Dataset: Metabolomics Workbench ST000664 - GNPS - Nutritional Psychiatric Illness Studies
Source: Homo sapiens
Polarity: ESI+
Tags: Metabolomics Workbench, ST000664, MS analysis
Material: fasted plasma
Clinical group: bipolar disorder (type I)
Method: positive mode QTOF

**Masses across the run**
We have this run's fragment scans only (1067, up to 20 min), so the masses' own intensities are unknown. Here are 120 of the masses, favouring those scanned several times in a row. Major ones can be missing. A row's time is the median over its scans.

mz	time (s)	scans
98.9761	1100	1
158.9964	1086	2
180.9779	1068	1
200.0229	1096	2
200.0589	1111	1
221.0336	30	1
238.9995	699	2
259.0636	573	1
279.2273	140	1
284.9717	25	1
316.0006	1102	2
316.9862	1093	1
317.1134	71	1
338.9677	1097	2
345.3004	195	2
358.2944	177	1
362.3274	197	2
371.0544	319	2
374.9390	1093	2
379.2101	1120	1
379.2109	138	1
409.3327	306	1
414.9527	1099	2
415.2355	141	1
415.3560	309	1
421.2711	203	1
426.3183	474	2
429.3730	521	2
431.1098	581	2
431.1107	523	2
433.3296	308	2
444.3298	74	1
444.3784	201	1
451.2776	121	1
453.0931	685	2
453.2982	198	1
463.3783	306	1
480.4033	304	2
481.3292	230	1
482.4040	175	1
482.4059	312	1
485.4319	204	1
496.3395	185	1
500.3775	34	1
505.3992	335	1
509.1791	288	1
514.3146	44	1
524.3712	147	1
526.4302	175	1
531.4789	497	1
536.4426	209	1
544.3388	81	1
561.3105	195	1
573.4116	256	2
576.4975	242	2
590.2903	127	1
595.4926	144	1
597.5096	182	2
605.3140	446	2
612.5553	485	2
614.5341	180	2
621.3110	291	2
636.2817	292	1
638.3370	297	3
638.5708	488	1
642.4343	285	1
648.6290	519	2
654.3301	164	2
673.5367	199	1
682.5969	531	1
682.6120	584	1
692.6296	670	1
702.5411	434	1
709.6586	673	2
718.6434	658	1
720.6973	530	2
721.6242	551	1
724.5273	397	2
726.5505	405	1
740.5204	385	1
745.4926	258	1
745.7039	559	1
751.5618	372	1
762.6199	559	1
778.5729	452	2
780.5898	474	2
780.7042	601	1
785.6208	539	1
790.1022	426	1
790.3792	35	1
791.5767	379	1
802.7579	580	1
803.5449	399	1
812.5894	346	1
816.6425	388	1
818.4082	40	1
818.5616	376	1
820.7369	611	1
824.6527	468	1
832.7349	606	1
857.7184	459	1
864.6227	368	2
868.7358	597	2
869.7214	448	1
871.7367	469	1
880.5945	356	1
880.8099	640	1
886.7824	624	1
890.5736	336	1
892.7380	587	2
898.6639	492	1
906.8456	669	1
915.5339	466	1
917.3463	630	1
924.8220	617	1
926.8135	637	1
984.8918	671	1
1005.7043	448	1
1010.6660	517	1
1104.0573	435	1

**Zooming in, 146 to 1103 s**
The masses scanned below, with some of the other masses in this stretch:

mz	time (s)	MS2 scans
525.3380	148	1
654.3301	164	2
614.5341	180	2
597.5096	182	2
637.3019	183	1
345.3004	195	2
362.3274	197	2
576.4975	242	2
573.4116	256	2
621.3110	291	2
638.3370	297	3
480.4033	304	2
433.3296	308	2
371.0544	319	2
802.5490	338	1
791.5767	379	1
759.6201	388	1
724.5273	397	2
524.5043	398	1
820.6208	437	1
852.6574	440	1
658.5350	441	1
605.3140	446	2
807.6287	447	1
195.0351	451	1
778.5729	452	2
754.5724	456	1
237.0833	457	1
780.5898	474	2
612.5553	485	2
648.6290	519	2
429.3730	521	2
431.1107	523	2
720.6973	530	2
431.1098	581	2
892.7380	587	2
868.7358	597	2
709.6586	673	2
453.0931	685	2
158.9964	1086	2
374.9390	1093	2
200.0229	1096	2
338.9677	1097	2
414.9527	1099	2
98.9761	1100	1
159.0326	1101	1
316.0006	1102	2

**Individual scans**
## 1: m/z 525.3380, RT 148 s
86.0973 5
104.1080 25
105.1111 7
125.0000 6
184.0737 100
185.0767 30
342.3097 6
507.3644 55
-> By mass alone: 104.1080 C5H14NO+, 86.0973 C5H12N+. Often a marker: 104.1080 (choline); isomers are possible.

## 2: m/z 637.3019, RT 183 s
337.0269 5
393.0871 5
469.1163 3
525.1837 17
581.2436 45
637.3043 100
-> Tentative composition C33H51O8P2+. Another ion of the same compound would help confirm this. Confidence 0.58.
Peak formulas, by exact mass:
- 637.3043 precursor
- 581.2436 C29H43O8P2+ (C4H8 lost)
- 525.1837 C25H35O8P2+
- 469.1163 C21H27O8P2+
- 393.0871 C15H23O8P2+

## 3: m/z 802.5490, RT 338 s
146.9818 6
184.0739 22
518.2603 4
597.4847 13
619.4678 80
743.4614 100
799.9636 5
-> Tentative composition C48H73N4O6+. What was isolated is the M+1 isotope of that ion. Confidence 0.51.

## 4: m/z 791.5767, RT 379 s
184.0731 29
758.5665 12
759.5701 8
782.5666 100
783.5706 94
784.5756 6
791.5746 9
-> Tentative composition C46H81NO7P+. What was isolated is the M+1 isotope of that ion.

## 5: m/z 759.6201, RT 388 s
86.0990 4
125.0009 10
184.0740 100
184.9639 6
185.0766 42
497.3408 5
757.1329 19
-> A weak lead: SM 37:3;O2, C42H81N2O6P, [M+NH4]+. What was isolated is the M+1 isotope of that ion. Confidence 0.69.

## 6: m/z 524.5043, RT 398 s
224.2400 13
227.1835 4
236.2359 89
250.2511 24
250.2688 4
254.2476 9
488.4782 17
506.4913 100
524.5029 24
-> Formula candidates: C33H66NO3+, score 0.95. The first would be C33H65NO3 as [M+H]+. Under C33H66NO3+: fragments: 506.4913 C33H64NO2+, 254.2476 C16H32NO+, 236.2359 C16H30N+.

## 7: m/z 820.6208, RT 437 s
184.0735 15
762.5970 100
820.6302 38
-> Probably PC O-40:6, C48H86NO7P, as [M+H]+. Confidence 0.81.
Peak formulas, by exact mass:
- 820.6302 precursor
- 762.5970 C46H83O6P+•
- 184.0735 C5H15NO4P+

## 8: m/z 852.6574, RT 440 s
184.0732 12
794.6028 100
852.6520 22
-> A weak lead: PC O-42:5, C50H92NO7P, [M+H]+. What was isolated is the M+2 isotope of that ion. Confidence 0.54.

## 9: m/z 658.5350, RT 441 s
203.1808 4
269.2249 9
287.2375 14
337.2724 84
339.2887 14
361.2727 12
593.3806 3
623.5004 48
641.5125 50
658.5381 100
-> Tentative composition C41H72NO5+.
Peak formulas, by exact mass:
- 658.5381 precursor
- 641.5125 C41H69O5+ (NH3 lost)
- 623.5004 C41H67O4+ (H2O + NH3 lost)
- 361.2727 C23H37O3+
- 339.2887 C21H39O3+
- 337.2724 C21H37O3+
- 287.2375 C20H31O+
- 269.2249 C20H29+
- 203.1808 C15H23+

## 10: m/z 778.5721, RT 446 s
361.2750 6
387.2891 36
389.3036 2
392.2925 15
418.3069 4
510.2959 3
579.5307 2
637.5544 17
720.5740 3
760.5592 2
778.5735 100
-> A weak lead: PE O-40:6, C45H80NO7P, [M+H]+. Confidence 0.55.
Peak formulas, by exact mass:
- 778.5735 precursor
- 760.5592 C45H79NO6P+ (H2O lost)
- 510.2959 C27H45NO6P+
- 418.3069 C22H45NO4P+
- 389.3036 C25H41O3+
- 387.2891 C25H39O3+
- 361.2750 C23H37O3+

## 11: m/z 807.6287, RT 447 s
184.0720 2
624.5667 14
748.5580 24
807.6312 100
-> A weak lead: SM 40:2;O2, C45H89N2O6P, [M+Na]+. This scan alone may not settle the call. Confidence 0.64.
Peak formulas, by exact mass:
- 807.6312 precursor
- 748.5580 C42H80NNaO6P+ (C3H9N lost)

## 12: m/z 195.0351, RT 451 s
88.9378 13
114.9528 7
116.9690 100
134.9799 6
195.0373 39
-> Reads as inorganic or metal-containing ion. Confidence 0.80.

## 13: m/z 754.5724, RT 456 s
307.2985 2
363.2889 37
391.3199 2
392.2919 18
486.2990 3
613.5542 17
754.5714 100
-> A weak lead: PE O-38:4, C43H80NO7P, [M+H]+. Confidence 0.60.
Peak formulas, by exact mass:
- 754.5714 precursor
- 613.5542 C41H73O3+
- 486.2990 C25H45NO6P+
- 392.2919 C20H43NO4P+
- 391.3199 C25H43O3+
- 363.2889 C23H39O3+
- 307.2985 C21H39O+

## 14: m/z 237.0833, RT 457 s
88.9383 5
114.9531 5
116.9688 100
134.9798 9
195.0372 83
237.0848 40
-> Reads as inorganic or metal-containing ion. Confidence 0.93.

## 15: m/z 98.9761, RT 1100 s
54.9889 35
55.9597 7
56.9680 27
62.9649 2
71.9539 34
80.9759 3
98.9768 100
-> Reads as inorganic or metal-containing ion. Confidence 0.80.

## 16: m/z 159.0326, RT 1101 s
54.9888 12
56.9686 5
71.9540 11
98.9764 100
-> Reads as inorganic or metal-containing ion. Confidence 0.80.

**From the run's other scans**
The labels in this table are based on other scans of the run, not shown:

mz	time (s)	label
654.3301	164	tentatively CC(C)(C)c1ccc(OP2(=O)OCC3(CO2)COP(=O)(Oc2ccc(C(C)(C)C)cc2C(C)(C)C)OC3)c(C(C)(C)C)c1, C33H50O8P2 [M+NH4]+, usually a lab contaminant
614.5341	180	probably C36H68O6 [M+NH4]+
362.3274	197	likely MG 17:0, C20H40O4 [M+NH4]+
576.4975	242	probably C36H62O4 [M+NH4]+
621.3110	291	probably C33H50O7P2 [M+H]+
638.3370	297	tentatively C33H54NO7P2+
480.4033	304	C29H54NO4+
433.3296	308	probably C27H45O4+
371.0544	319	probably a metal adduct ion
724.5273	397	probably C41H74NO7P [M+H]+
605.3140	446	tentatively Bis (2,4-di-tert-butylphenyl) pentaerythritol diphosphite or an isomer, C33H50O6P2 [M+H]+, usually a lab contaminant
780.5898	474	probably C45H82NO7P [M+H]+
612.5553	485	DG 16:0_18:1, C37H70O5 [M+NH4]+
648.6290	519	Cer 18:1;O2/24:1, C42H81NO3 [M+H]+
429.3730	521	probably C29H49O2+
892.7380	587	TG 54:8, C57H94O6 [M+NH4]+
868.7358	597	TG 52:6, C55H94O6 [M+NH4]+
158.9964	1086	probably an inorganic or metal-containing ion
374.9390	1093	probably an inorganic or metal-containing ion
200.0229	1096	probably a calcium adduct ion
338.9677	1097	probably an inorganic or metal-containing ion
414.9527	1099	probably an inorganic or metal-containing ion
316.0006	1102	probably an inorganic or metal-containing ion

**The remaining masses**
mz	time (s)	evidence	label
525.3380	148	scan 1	not assigned
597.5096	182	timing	probably [M+H]+ of the molecule that gives 614.5341 (C36H68O6)
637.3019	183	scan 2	tentatively C33H51O8P2+
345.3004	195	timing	probably [M+H]+ of the molecule that gives 362.3274 (likely MG 17:0)
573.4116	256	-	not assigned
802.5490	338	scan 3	perhaps an isotope peak of C48H73N4O6+
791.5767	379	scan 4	perhaps an isotope peak of C46H81NO7P+
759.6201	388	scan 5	perhaps an isotope peak of C42H85N3O6P+
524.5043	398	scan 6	not assigned
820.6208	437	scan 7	likely PC O-40:6, C48H86NO7P [M+H]+
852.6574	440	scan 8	perhaps an isotope peak of C50H93NO7P+
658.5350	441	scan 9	tentatively C41H72NO5+
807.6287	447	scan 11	tentatively SM 40:2;O2, C45H89N2O6P [M+Na]+
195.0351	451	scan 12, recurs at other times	probably an inorganic or metal-containing ion (perhaps background, or a peak's tail)
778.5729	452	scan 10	tentatively PE O-40:6, C45H80NO7P [M+H]+
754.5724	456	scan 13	tentatively PE O-38:4, C43H80NO7P [M+H]+
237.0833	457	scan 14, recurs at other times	probably an inorganic or metal-containing ion (perhaps background, or a peak's tail)
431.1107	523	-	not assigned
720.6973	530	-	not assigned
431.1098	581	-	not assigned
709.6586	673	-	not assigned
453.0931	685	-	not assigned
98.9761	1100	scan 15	probably an inorganic or metal-containing ion
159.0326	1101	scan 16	probably an inorganic or metal-containing ion

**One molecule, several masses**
- At 180 s, 2 masses probably come from one molecule, C36H68O6: 614.5341 [M+NH4]+ and 597.5096 [M+H]+.
- At 197 s, 2 masses probably come from one molecule, likely MG 17:0 (C20H40O4): 362.3274 [M+NH4]+ and 345.3004 [M+H]+.